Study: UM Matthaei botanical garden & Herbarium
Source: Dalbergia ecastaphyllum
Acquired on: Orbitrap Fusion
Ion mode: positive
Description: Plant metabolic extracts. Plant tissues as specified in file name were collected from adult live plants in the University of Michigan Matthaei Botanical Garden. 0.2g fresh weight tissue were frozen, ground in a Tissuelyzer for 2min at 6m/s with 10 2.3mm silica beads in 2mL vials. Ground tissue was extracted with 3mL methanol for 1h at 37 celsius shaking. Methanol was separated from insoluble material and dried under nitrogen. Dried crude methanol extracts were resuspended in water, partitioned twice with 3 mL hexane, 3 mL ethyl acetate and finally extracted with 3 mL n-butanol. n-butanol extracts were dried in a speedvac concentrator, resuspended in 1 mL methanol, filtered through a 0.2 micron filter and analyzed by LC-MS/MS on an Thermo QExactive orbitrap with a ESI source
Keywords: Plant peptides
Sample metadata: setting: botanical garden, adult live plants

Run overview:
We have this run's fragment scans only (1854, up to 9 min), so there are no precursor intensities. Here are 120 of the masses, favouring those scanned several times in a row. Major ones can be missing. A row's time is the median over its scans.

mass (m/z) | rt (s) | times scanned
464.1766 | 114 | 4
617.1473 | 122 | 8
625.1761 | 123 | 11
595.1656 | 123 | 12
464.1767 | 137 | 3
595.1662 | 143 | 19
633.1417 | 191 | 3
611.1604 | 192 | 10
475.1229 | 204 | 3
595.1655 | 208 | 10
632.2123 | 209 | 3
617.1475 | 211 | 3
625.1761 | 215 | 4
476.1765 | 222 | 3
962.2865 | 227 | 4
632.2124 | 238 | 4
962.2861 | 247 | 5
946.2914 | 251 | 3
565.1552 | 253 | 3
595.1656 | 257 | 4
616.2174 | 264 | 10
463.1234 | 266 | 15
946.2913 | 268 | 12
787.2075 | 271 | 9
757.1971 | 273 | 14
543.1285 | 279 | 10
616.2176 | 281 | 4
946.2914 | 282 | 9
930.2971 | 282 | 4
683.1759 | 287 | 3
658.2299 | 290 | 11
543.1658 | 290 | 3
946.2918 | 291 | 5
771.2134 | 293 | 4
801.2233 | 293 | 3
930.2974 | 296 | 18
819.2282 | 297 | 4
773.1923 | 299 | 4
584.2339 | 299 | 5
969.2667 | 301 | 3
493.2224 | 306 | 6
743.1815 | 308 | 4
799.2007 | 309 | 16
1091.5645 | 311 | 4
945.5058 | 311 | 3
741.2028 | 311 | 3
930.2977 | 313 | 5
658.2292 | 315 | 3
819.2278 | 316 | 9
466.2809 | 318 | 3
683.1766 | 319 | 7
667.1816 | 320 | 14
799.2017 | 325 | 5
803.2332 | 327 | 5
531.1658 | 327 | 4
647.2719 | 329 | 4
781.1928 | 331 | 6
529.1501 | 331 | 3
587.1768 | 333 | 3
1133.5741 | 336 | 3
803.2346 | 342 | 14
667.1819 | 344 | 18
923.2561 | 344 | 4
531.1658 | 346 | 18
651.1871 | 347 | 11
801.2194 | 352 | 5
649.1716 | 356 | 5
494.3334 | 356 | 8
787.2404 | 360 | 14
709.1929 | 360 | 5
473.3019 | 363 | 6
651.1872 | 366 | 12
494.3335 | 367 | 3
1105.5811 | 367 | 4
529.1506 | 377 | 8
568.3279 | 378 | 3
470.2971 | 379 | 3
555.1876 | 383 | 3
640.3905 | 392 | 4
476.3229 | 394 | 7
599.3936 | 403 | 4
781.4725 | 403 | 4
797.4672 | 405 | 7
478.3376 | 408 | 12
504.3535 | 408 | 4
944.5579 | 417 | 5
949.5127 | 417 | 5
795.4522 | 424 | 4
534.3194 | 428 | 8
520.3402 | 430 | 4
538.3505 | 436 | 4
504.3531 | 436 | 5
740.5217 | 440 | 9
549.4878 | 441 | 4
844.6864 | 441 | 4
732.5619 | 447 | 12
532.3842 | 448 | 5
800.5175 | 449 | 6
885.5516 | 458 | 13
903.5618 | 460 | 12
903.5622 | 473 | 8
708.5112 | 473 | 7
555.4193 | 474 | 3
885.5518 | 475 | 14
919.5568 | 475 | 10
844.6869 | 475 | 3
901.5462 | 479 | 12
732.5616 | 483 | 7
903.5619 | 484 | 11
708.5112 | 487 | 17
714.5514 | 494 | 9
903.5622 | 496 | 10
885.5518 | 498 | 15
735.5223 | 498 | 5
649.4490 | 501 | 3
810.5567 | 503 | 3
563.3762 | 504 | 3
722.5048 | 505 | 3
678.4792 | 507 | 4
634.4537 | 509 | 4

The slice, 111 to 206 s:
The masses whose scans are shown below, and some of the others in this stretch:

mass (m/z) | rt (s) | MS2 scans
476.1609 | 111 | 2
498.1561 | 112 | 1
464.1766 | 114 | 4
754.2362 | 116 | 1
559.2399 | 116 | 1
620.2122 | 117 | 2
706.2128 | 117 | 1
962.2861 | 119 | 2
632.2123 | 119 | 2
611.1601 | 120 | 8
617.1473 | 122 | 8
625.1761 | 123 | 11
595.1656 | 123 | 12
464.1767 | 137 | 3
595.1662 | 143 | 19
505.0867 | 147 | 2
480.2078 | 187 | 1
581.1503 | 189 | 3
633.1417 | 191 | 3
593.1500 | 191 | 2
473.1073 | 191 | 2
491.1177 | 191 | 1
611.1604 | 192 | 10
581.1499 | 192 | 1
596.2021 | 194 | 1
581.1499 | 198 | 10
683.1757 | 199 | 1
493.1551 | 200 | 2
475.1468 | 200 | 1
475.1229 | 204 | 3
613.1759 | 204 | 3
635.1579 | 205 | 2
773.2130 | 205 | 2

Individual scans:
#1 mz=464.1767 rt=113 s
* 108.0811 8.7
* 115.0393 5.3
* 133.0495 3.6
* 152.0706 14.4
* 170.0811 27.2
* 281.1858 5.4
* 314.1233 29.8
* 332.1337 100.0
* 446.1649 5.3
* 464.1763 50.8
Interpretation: Ion formula probably C19H30NO12+. Confidence 0.51.
Peak formulas, by exact mass: m/z 108.0811 C7H10N+; m/z 115.0393 C5H7O3+; m/z 152.0706 C8H10NO2+; m/z 170.0811 C8H12NO3+; m/z 314.1233 C14H20NO7+; m/z 332.1337 C14H22NO8+; m/z 446.1649 C19H28NO11+ (H2O lost); m/z 464.1763 precursor

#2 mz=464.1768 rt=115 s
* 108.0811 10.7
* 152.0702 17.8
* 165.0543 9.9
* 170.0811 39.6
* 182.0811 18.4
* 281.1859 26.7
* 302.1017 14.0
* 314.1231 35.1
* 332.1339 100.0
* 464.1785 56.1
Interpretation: Ion formula probably C19H30NO12+. Confidence 0.51.
Peak formulas, by exact mass: m/z 108.0811 C7H10N+; m/z 152.0702 C8H10NO2+; m/z 165.0543 C9H9O3+; m/z 170.0811 C8H12NO3+; m/z 182.0811 C9H12NO3+; m/z 302.1017 C16H16NO5+; m/z 314.1231 C14H20NO7+; m/z 332.1339 C14H22NO8+; m/z 464.1785 precursor

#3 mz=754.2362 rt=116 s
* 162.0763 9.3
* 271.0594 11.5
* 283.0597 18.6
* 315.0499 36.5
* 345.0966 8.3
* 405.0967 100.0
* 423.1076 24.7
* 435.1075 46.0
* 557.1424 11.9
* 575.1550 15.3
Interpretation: Small ions: 162.0763 C6H12NO4+.

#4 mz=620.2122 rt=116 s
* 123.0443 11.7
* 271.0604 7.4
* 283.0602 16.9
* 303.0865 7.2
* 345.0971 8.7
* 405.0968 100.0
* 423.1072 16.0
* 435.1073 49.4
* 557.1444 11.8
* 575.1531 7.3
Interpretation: Ion C33H34NO11+, likely [M+NH4]+ of C33H30O11; structure open. Confidence 0.74.
Peak formulas, by exact mass: m/z 123.0443 C7H7O2+; m/z 271.0604 C15H11O5+; m/z 283.0602 C16H11O5+; m/z 303.0865 C16H15O6+; m/z 345.0971 C18H17O7+; m/z 405.0968 C23H17O7+; m/z 423.1072 C23H19O8+; m/z 435.1073 C24H19O8+; m/z 557.1444 C31H25O10+

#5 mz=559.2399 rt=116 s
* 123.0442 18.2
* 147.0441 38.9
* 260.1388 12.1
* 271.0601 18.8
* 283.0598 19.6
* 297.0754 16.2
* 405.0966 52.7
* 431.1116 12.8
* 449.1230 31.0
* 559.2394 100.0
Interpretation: Small ions: 123.0442 C7H7O2+.

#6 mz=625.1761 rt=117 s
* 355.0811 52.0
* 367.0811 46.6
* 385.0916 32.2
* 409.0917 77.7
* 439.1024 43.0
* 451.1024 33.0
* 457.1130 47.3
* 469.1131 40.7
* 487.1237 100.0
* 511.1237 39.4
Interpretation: Ion formula C28H33O16+; adduct and structure open. Confidence 1.00.
Peak formulas, by exact mass: m/z 355.0811 C19H15O7+; m/z 367.0811 C20H15O7+; m/z 385.0916 C20H17O8+; m/z 457.1130 C23H21O10+; m/z 487.1237 C24H23O11+; m/z 511.1237 C26H23O11+

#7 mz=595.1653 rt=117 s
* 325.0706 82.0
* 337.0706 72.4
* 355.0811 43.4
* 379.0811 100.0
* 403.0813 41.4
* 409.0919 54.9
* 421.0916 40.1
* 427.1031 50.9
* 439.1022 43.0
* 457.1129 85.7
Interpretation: [M+H]+, C27H30O15, O=c1cc(-c2ccc(O)cc2)oc2c(C3OC(CO)C(O)C(O)C3O)c(O)c(C3OC(CO)C(O)C(O)C3O)c(O)c12, Vicenin 2 [level 2]. (Flavonoids).
Peak formulas, by exact mass: m/z 325.0706 C18H13O6+; m/z 337.0706 C19H13O6+; m/z 355.0811 C19H15O7+; m/z 427.1031 C22H19O9+; m/z 457.1129 C23H21O10+

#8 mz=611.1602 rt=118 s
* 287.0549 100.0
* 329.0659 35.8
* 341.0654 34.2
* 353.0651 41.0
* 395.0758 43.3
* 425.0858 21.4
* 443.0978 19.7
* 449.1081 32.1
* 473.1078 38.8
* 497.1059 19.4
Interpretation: Ion formula C27H31O16+; adduct and structure open. Confidence 1.00.
Peak formulas, by exact mass: m/z 287.0549 C15H11O6+; m/z 329.0659 C17H13O7+; m/z 341.0654 C18H13O7+; m/z 353.0651 C19H13O7+; m/z 443.0978 C22H19O10+; m/z 449.1081 C21H21O11+; m/z 473.1078 C23H21O11+

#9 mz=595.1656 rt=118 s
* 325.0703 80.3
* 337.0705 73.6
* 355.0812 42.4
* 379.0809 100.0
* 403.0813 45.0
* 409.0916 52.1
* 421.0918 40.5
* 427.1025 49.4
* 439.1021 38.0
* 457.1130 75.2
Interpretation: Level 2: Vicenin 2 | C27H30O15 | [M+H]+ | O=c1cc(-c2ccc(O)cc2)oc2c(C3OC(CO)C(O)C(O)C3O)c(O)c(C3OC(CO)C(O)C(O)C3O)c(O)c12.
Peak formulas, by exact mass: m/z 325.0703 C18H13O6+; m/z 337.0705 C19H13O6+; m/z 355.0812 C19H15O7+; m/z 427.1025 C22H19O9+; m/z 457.1130 C23H21O10+

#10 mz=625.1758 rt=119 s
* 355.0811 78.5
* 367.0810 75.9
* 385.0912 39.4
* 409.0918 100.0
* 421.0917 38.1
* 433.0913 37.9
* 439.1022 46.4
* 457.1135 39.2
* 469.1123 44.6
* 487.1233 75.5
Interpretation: Ion formula C28H33O16+; adduct and structure open. Confidence 1.00.
Peak formulas, by exact mass: m/z 355.0811 C19H15O7+; m/z 367.0810 C20H15O7+; m/z 385.0912 C20H17O8+; m/z 457.1135 C23H21O10+; m/z 487.1233 C24H23O11+

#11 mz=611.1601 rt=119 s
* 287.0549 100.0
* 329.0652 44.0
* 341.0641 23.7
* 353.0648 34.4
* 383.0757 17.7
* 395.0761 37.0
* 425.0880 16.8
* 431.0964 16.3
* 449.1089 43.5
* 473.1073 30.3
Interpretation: Ion formula C27H31O16+; adduct and structure open. Confidence 1.00.
Peak formulas, by exact mass: m/z 287.0549 C15H11O6+; m/z 329.0652 C17H13O7+; m/z 353.0648 C19H13O7+; m/z 383.0757 C20H15O8+; m/z 431.0964 C21H19O10+; m/z 449.1089 C21H21O11+; m/z 473.1073 C23H21O11+

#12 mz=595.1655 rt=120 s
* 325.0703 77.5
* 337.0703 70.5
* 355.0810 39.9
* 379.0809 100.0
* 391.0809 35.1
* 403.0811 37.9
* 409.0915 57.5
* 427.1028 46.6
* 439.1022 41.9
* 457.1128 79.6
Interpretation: [M+H]+ of Vicenin 2 (C27H30O15); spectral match. O=c1cc(-c2ccc(O)cc2)oc2c(C3OC(CO)C(O)C(O)C3O)c(O)c(C3OC(CO)C(O)C(O)C3O)c(O)c12. Class: Phenylpropanoids and polyketides > Flavonoids.
Peak formulas, by exact mass: m/z 325.0703 C18H13O6+; m/z 337.0703 C19H13O6+; m/z 355.0810 C19H15O7+; m/z 427.1028 C22H19O9+; m/z 457.1128 C23H21O10+

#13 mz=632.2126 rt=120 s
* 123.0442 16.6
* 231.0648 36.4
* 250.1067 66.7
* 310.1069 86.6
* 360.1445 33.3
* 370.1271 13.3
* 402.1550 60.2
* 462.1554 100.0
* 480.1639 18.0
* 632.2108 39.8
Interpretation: Ion C34H34NO11+, likely [M+H]+ of C34H33NO11; structure open. Confidence 0.93.
Peak formulas, by exact mass: m/z 123.0442 C7H7O2+; m/z 231.0648 C13H11O4+; m/z 250.1067 C13H16NO4+; m/z 310.1069 C18H16NO4+; m/z 360.1445 C19H22NO6+; m/z 402.1550 C21H24NO7+; m/z 462.1554 C26H24NO7+; m/z 480.1639 C23H28O11+•; m/z 632.2108 precursor

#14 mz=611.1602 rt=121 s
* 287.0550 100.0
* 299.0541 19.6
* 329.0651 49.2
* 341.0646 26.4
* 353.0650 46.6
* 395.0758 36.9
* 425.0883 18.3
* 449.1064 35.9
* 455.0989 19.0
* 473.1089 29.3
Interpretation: Ion formula C27H31O16+; adduct and structure open. Confidence 1.00.
Peak formulas, by exact mass: m/z 287.0550 C15H11O6+; m/z 329.0651 C17H13O7+; m/z 353.0650 C19H13O7+; m/z 473.1089 C23H21O11+

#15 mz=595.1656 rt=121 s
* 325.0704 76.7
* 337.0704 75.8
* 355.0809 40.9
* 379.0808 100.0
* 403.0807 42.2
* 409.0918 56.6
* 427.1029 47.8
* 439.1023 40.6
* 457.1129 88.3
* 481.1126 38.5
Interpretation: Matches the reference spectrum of Vicenin 2. Formula C27H30O15, ion [M+H]+, structure O=c1cc(-c2ccc(O)cc2)oc2c(C3OC(CO)C(O)C(O)C3O)c(O)c(C3OC(CO)C(O)C(O)C3O)c(O)c12.
Peak formulas, by exact mass: m/z 325.0704 C18H13O6+; m/z 337.0704 C19H13O6+; m/z 355.0809 C19H15O7+; m/z 427.1029 C22H19O9+; m/z 457.1129 C23H21O10+; m/z 481.1126 C25H21O10+

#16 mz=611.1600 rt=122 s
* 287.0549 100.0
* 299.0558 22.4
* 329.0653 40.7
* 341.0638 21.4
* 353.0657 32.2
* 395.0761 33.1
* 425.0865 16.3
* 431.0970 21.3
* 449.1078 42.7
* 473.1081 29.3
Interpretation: Ion formula C27H31O16+; adduct and structure open. Confidence 1.00.
Peak formulas, by exact mass: m/z 287.0549 C15H11O6+; m/z 299.0558 C16H11O6+; m/z 329.0653 C17H13O7+; m/z 353.0657 C19H13O7+; m/z 431.0970 C21H19O10+; m/z 449.1078 C21H21O11+; m/z 473.1081 C23H21O11+

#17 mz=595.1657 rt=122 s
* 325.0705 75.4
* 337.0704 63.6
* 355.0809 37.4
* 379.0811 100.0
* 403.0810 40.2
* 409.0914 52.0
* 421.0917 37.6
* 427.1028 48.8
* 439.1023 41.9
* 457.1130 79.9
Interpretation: Neutral formula C27H30O15 ([M+H]+); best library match Vicenin 2, SMILES c1(C2OC(CO)C(O)C(O)C2O)c(O)c(C2OC(CO)C(O)C(O)C2O)c2oc(-c3ccc(O)cc3)cc(=O)c2c1O. Class: Phenylpropanoids and polyketides / Flavonoids.
Peak formulas, by exact mass: m/z 325.0705 C18H13O6+; m/z 337.0704 C19H13O6+; m/z 355.0809 C19H15O7+; m/z 427.1028 C22H19O9+; m/z 457.1130 C23H21O10+

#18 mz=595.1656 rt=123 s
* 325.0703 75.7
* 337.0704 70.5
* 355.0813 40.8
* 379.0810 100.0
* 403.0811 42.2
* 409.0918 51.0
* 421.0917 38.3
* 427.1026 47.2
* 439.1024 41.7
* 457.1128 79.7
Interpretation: Level 2: Vicenin 2 | C27H30O15 | [M+H]+ | c1cc(O)ccc1-c1cc(=O)c2c(O)c(C3OC(CO)C(O)C(O)C3O)c(O)c(C3OC(CO)C(O)C(O)C3O)c2o1.
Peak formulas, by exact mass: m/z 325.0703 C18H13O6+; m/z 337.0704 C19H13O6+; m/z 355.0813 C19H15O7+; m/z 427.1026 C22H19O9+; m/z 457.1128 C23H21O10+

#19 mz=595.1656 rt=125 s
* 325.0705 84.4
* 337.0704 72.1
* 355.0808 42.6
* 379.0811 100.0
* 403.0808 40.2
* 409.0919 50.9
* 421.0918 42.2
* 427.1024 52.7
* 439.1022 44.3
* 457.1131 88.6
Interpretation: Vicenin 2, C27H30O15, [M+H]+, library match (level 2). SMILES O=c1cc(-c2ccc(O)cc2)oc2c(C3OC(CO)C(O)C(O)C3O)c(O)c(C3OC(CO)C(O)C(O)C3O)c(O)c12. Class: Phenylpropanoids and polyketides > Flavonoids.
Peak formulas, by exact mass: m/z 325.0705 C18H13O6+; m/z 337.0704 C19H13O6+; m/z 355.0808 C19H15O7+; m/z 427.1024 C22H19O9+; m/z 457.1131 C23H21O10+

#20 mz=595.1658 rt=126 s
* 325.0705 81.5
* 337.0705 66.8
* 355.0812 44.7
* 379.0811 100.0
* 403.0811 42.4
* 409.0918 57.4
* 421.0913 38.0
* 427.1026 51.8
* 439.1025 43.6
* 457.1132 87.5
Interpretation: Neutral formula C27H30O15 ([M+H]+); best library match Vicenin 2, SMILES O=c1cc(-c2ccc(O)cc2)oc2c(C3OC(CO)C(O)C(O)C3O)c(O)c(C3OC(CO)C(O)C(O)C3O)c(O)c12. (Phenylpropanoids and polyketides > Flavonoids).
Peak formulas, by exact mass: m/z 325.0705 C18H13O6+; m/z 337.0705 C19H13O6+; m/z 355.0812 C19H15O7+; m/z 427.1026 C22H19O9+; m/z 457.1132 C23H21O10+

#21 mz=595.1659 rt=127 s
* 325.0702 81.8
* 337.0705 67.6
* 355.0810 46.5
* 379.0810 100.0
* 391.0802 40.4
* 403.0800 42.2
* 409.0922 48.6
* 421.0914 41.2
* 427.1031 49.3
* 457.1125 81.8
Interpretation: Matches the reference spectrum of Vicenin 2. Formula C27H30O15, ion [M+H]+, structure O=c1cc(-c2ccc(O)cc2)oc2c(C3OC(CO)C(O)C(O)C3O)c(O)c(C3OC(CO)C(O)C(O)C3O)c(O)c12.
Peak formulas, by exact mass: m/z 325.0702 C18H13O6+; m/z 337.0705 C19H13O6+; m/z 355.0810 C19H15O7+; m/z 427.1031 C22H19O9+; m/z 457.1125 C23H21O10+

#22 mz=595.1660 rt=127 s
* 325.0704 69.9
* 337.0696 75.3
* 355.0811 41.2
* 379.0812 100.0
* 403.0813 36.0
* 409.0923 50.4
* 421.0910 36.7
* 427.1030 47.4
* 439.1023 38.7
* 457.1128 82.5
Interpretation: Neutral formula C27H30O15 ([M+H]+); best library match Vicenin 2, SMILES O=c1cc(-c2ccc(O)cc2)oc2c(C3OC(CO)C(O)C(O)C3O)c(O)c(C3OC(CO)C(O)C(O)C3O)c(O)c12. Compound class: Phenylpropanoids and polyketides > Flavonoids.
Peak formulas, by exact mass: m/z 325.0704 C18H13O6+; m/z 355.0811 C19H15O7+; m/z 427.1030 C22H19O9+; m/z 457.1128 C23H21O10+

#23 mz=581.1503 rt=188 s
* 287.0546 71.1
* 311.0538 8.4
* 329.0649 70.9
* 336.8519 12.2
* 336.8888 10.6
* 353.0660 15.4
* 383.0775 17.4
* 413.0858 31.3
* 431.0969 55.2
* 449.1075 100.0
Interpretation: Ion formula C26H29O15+; adduct and structure open. Confidence 1.00. Class: Flavonoids.
Peak formulas, by exact mass: m/z 287.0546 C15H11O6+; m/z 329.0649 C17H13O7+; m/z 353.0660 C19H13O7+; m/z 413.0858 C21H17O9+; m/z 431.0969 C21H19O10+; m/z 449.1075 C21H21O11+

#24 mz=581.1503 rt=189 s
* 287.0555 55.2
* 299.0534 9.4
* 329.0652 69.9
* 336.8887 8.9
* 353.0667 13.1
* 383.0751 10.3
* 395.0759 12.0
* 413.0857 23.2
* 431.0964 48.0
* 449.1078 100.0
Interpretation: Ion formula C26H29O15+; adduct and structure open. Confidence 1.00.
Peak formulas, by exact mass: m/z 287.0555 C15H11O6+; m/z 329.0652 C17H13O7+; m/z 353.0667 C19H13O7+; m/z 413.0857 C21H17O9+; m/z 431.0964 C21H19O10+; m/z 449.1078 C21H21O11+

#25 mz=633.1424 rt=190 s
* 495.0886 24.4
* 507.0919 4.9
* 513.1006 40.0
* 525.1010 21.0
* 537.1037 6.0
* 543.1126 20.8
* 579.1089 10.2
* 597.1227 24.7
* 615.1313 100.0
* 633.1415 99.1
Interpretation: [M+Na]+ of C27H30O16: Luteolin 6-C-glucoside 8-C-arabinoside, O=c1cc(-c2ccc(O)c(O)c2)oc2c(C3OC(CO)C(O)C(O)C3O)c(O)c(C3OC(CO)C(O)C(O)C3O)c(O)c12, or an isomer much like it. Confidence 0.90.
Possible structures for C27H30O16 [M+Na]+ (probability): Luteolin 6-C-glucoside 8-C-arabinoside, O=c1cc(-c2ccc(O)c(O)c2)oc2c(C3OC(CO)C(O)C(O)C3O)c(O)c(C3OC(CO)C(O)C(O)C3O)c(O)c12 29%; not listed 71%
Peak formulas, by exact mass: m/z 495.0886 C23H20NaO11+; m/z 507.0919 C26H19O11+; m/z 513.1006 C23H22NaO12+; m/z 525.1010 C24H22NaO12+; m/z 537.1037 C27H21O12+; m/z 615.1313 C27H28NaO15+ (H2O lost); m/z 633.1415 precursor

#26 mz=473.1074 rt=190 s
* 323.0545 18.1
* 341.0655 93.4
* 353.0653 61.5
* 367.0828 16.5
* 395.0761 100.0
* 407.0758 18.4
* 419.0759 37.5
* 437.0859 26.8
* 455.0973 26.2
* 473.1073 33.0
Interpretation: Ion formula C23H21O11+; adduct and structure open. Confidence 0.99.
Peak formulas, by exact mass: m/z 323.0545 C18H11O6+; m/z 341.0655 C18H13O7+; m/z 353.0653 C19H13O7+; m/z 395.0761 C21H15O8+ (C2H6O3 lost); m/z 407.0758 C22H15O8+; m/z 419.0759 C23H15O8+ (3 H2O lost); m/z 437.0859 C23H17O9+ (2 H2O lost); m/z 455.0973 C23H19O10+ (H2O lost); m/z 473.1073 precursor

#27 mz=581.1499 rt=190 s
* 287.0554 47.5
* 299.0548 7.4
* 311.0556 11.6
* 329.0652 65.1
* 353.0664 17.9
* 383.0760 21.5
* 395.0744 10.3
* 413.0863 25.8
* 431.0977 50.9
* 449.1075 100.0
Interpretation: Ion formula C26H29O15+; adduct and structure open. Confidence 1.00. Class: Flavonoids.
Peak formulas, by exact mass: m/z 287.0554 C15H11O6+; m/z 299.0548 C16H11O6+; m/z 311.0556 C17H11O6+; m/z 329.0652 C17H13O7+; m/z 353.0664 C19H13O7+; m/z 383.0760 C20H15O8+; m/z 413.0863 C21H17O9+; m/z 431.0977 C21H19O10+; m/z 449.1075 C21H21O11+

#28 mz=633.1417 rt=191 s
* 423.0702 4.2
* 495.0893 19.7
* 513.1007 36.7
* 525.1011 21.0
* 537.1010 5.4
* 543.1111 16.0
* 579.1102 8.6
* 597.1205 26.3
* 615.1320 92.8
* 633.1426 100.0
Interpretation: [M+Na]+ of C27H30O16: Luteolin 6-C-glucoside 8-C-arabinoside, O=c1cc(-c2ccc(O)c(O)c2)oc2c(C3OC(CO)C(O)C(O)C3O)c(O)c(C3OC(CO)C(O)C(O)C3O)c(O)c12, or an isomer much like it. Confidence 0.91. Class: Flavonoids.
Possible structures for C27H30O16 [M+Na]+ (probability): Luteolin 6-C-glucoside 8-C-arabinoside, O=c1cc(-c2ccc(O)c(O)c2)oc2c(C3OC(CO)C(O)C(O)C3O)c(O)c(C3OC(CO)C(O)C(O)C3O)c(O)c12 29%; not listed 71%
Peak formulas, by exact mass: m/z 495.0893 C23H20NaO11+; m/z 513.1007 C23H22NaO12+; m/z 525.1011 C24H22NaO12+; m/z 543.1111 C24H24NaO13+ (C3H6O3 lost); m/z 615.1320 C27H28NaO15+ (H2O lost); m/z 633.1426 precursor

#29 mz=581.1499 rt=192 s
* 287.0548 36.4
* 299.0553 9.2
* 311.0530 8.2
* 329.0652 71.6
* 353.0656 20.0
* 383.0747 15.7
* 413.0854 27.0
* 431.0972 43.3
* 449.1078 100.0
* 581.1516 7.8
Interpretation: Ion formula C26H29O15+; adduct and structure open. Confidence 1.00. Class: Flavonoids.
Peak formulas, by exact mass: m/z 287.0548 C15H11O6+; m/z 299.0553 C16H11O6+; m/z 329.0652 C17H13O7+; m/z 353.0656 C19H13O7+; m/z 431.0972 C21H19O10+; m/z 449.1078 C21H21O11+; m/z 581.1516 precursor

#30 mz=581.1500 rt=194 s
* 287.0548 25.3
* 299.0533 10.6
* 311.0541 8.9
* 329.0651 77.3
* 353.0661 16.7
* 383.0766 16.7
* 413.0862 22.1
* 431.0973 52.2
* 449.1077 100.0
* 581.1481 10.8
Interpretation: Ion formula C26H29O15+; adduct and structure open. Confidence 1.00. Class: Flavonoids.
Peak formulas, by exact mass: m/z 287.0548 C15H11O6+; m/z 329.0651 C17H13O7+; m/z 353.0661 C19H13O7+; m/z 383.0766 C20H15O8+; m/z 413.0862 C21H17O9+; m/z 431.0973 C21H19O10+; m/z 449.1077 C21H21O11+; m/z 581.1481 precursor

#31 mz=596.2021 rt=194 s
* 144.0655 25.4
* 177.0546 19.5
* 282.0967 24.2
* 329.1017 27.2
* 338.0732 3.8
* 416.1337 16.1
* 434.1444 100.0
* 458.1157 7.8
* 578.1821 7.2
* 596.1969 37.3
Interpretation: Small ions: 144.0655 C6H10NO3+.

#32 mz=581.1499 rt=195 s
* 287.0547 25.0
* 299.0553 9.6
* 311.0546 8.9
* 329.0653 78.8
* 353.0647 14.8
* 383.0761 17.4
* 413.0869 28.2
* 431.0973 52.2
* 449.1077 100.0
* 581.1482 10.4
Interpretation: Ion formula C26H29O15+; adduct and structure open. Confidence 1.00. Class: Flavonoids.
Peak formulas, by exact mass: m/z 287.0547 C15H11O6+; m/z 299.0553 C16H11O6+; m/z 311.0546 C17H11O6+; m/z 329.0653 C17H13O7+; m/z 353.0647 C19H13O7+; m/z 383.0761 C20H15O8+; m/z 413.0869 C21H17O9+; m/z 431.0973 C21H19O10+; m/z 449.1077 C21H21O11+; m/z 581.1482 precursor

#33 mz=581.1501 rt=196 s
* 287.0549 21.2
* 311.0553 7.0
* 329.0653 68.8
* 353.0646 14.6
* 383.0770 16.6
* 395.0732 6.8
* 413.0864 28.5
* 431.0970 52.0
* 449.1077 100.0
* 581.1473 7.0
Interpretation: Ion formula C26H29O15+; adduct and structure open. Confidence 1.00. Class: Flavonoids.
Peak formulas, by exact mass: m/z 287.0549 C15H11O6+; m/z 311.0553 C17H11O6+; m/z 329.0653 C17H13O7+; m/z 383.0770 C20H15O8+; m/z 413.0864 C21H17O9+; m/z 431.0970 C21H19O10+; m/z 449.1077 C21H21O11+; m/z 581.1473 precursor

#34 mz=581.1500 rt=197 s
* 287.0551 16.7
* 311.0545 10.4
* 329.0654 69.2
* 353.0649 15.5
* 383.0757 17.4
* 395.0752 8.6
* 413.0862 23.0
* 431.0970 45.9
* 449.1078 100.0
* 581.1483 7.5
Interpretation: Ion formula C26H29O15+; adduct and structure open. Confidence 1.00.
Peak formulas, by exact mass: m/z 287.0551 C15H11O6+; m/z 311.0545 C17H11O6+; m/z 329.0654 C17H13O7+; m/z 353.0649 C19H13O7+; m/z 383.0757 C20H15O8+; m/z 413.0862 C21H17O9+; m/z 431.0970 C21H19O10+; m/z 449.1078 C21H21O11+; m/z 581.1483 precursor

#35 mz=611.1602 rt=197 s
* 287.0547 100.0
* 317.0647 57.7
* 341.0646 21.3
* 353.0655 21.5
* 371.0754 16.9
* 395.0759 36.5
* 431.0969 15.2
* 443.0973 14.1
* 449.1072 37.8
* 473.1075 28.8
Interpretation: Appears at about the same time as scan 25, and together they fit one molecule, C27H30O16, as [M+Na]+ there and [M+H]+ here. The ion is then C27H31O16+.
Peak formulas, by exact mass: m/z 287.0547 C15H11O6+; m/z 353.0655 C19H13O7+; m/z 371.0754 C19H15O8+; m/z 431.0969 C21H19O10+; m/z 443.0973 C22H19O10+; m/z 449.1072 C21H21O11+; m/z 473.1075 C23H21O11+

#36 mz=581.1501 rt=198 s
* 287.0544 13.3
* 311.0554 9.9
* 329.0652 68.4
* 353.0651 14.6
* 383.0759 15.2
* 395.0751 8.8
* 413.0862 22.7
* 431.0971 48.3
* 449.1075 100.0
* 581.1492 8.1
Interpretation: Ion formula C26H29O15+; adduct and structure open. Confidence 1.00. Class: Flavonoids.
Peak formulas, by exact mass: m/z 287.0544 C15H11O6+; m/z 311.0554 C17H11O6+; m/z 329.0652 C17H13O7+; m/z 353.0651 C19H13O7+; m/z 383.0759 C20H15O8+; m/z 413.0862 C21H17O9+; m/z 431.0971 C21H19O10+; m/z 449.1075 C21H21O11+; m/z 581.1492 precursor

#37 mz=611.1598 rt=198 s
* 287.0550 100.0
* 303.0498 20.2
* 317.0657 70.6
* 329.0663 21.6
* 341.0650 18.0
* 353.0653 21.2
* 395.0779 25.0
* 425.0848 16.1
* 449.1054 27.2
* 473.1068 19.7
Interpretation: Comes out with scan 25, and the two masses fit one molecule, C27H30O16, as [M+Na]+ there and [M+H]+ here. So this ion is probably C27H31O16+.
Peak formulas, by exact mass: m/z 287.0550 C15H11O6+; m/z 303.0498 C15H11O7+; m/z 317.0657 C16H13O7+; m/z 329.0663 C17H13O7+; m/z 341.0650 C18H13O7+; m/z 353.0653 C19H13O7+; m/z 473.1068 C23H21O11+

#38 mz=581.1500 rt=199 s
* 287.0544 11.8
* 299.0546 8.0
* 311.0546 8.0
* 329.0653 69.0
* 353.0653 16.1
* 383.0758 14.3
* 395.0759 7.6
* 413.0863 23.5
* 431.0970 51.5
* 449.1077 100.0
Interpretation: Ion formula C26H29O15+; adduct and structure open. Confidence 1.00. Class: Flavonoids.
Peak formulas, by exact mass: m/z 287.0544 C15H11O6+; m/z 299.0546 C16H11O6+; m/z 311.0546 C17H11O6+; m/z 329.0653 C17H13O7+; m/z 353.0653 C19H13O7+; m/z 383.0758 C20H15O8+; m/z 413.0863 C21H17O9+; m/z 431.0970 C21H19O10+; m/z 449.1077 C21H21O11+

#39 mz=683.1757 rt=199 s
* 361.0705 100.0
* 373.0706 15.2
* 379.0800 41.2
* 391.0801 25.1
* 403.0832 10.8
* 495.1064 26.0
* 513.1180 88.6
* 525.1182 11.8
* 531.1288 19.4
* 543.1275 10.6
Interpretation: Ion C37H31O13+, likely [M+H]+ of C37H30O13; structure open. Confidence 0.87. Class: Flavonoids.
Peak formulas, by exact mass: m/z 361.0705 C21H13O6+; m/z 373.0706 C22H13O6+; m/z 495.1064 C29H19O8+; m/z 513.1180 C29H21O9+; m/z 525.1182 C30H21O9+; m/z 531.1288 C29H23O10+; m/z 543.1275 C30H23O10+

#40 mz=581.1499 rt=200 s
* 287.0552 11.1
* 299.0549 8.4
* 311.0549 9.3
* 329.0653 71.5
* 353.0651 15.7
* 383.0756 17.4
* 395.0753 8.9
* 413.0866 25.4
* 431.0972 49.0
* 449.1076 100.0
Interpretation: Ion formula C26H29O15+; adduct and structure open. Confidence 1.00. Class: Flavonoids.
Peak formulas, by exact mass: m/z 287.0552 C15H11O6+; m/z 299.0549 C16H11O6+; m/z 311.0549 C17H11O6+; m/z 329.0653 C17H13O7+; m/z 353.0651 C19H13O7+; m/z 383.0756 C20H15O8+; m/z 413.0866 C21H17O9+; m/z 431.0972 C21H19O10+; m/z 449.1076 C21H21O11+

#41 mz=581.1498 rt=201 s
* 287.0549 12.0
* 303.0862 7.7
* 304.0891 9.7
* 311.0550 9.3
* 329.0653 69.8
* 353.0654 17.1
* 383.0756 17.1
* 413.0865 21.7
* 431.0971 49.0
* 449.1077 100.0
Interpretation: Ion formula C26H29O15+; adduct and structure open. Confidence 1.00. Class: Flavonoids.
Peak formulas, by exact mass: m/z 287.0549 C15H11O6+; m/z 303.0862 C16H15O6+; m/z 311.0550 C17H11O6+; m/z 329.0653 C17H13O7+; m/z 353.0654 C19H13O7+; m/z 383.0756 C20H15O8+; m/z 413.0865 C21H17O9+; m/z 431.0971 C21H19O10+; m/z 449.1077 C21H21O11+

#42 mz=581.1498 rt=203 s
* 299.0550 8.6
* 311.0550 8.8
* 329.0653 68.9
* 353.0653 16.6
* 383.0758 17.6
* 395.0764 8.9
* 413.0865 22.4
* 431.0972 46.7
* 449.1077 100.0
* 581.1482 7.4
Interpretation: Ion formula C26H29O15+; adduct and structure open. Confidence 1.00. Class: Flavonoids.
Peak formulas, by exact mass: m/z 299.0550 C16H11O6+; m/z 311.0550 C17H11O6+; m/z 329.0653 C17H13O7+; m/z 353.0653 C19H13O7+; m/z 383.0758 C20H15O8+; m/z 413.0865 C21H17O9+; m/z 431.0972 C21H19O10+; m/z 449.1077 C21H21O11+; m/z 581.1482 precursor

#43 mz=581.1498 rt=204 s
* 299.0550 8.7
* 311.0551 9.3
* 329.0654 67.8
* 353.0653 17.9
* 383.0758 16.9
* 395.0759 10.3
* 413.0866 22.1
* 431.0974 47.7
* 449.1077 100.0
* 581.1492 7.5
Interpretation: Ion formula C26H29O15+; adduct and structure open. Confidence 1.00.
Peak formulas, by exact mass: m/z 299.0550 C16H11O6+; m/z 311.0551 C17H11O6+; m/z 329.0654 C17H13O7+; m/z 353.0653 C19H13O7+; m/z 383.0758 C20H15O8+; m/z 413.0866 C21H17O9+; m/z 431.0974 C21H19O10+; m/z 449.1077 C21H21O11+; m/z 581.1492 precursor

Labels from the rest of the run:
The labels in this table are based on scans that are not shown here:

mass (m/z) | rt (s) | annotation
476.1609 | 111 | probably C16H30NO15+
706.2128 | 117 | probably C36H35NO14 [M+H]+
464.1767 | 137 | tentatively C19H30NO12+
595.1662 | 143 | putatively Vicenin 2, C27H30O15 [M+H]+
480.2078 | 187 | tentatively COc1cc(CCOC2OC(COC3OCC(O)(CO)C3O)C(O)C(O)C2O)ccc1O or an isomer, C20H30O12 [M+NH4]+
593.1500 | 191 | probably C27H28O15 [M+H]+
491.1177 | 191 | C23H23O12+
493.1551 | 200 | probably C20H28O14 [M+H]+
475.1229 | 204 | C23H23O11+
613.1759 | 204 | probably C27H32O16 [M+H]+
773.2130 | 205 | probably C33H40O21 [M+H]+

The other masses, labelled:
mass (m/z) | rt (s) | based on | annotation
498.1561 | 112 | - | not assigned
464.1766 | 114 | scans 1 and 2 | tentatively C19H30NO12+
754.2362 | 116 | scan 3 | not assigned
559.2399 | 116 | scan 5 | not assigned
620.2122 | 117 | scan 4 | probably C33H30O11 [M+NH4]+
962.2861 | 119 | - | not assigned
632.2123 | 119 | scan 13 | probably C34H33NO11 [M+H]+
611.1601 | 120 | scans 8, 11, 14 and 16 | C27H31O16+
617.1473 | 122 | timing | probably [M+Na]+ of the molecule that gives 595.1656 (putatively Vicenin 2)
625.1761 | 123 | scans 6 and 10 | C28H33O16+
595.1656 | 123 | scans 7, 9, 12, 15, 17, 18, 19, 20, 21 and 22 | putatively Vicenin 2, C27H30O15 [M+H]+
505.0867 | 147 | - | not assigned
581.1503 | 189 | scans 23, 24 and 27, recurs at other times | C26H29O15+ (perhaps background, or a peak's tail)
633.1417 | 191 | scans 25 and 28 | Luteolin 6-C-glucoside 8-C-arabinoside or an isomer, C27H30O16 [M+Na]+
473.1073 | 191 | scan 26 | C23H21O11+
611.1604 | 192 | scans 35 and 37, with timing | probably [M+H]+ of the molecule that gives 633.1417 (Luteolin 6-C-glucoside 8-C-arabinoside or an isomer)
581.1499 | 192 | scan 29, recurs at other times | C26H29O15+ (perhaps background, or a peak's tail)
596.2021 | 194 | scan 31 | not assigned
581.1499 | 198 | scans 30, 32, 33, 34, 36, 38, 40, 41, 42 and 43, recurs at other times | C26H29O15+ (perhaps background, or a peak's tail)
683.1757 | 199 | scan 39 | probably C37H30O13 [M+H]+
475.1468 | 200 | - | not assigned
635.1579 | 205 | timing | probably [M+Na]+ of the molecule that gives 613.1759 (C27H32O16)

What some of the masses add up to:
- At 123 s, 2 masses probably come from one molecule, putatively Vicenin 2 (C27H30O15): 595.1656 [M+H]+ and 617.1473 [M+Na]+.
- At 191 s, 2 masses probably come from one molecule, Luteolin 6-C-glucoside 8-C-arabinoside or an isomer (C27H30O16): 633.1417 [M+Na]+ and 611.1604 [M+H]+.
- At 204 s, 2 masses probably come from one molecule, C27H32O16: 613.1759 [M+H]+ and 635.1579 [M+Na]+.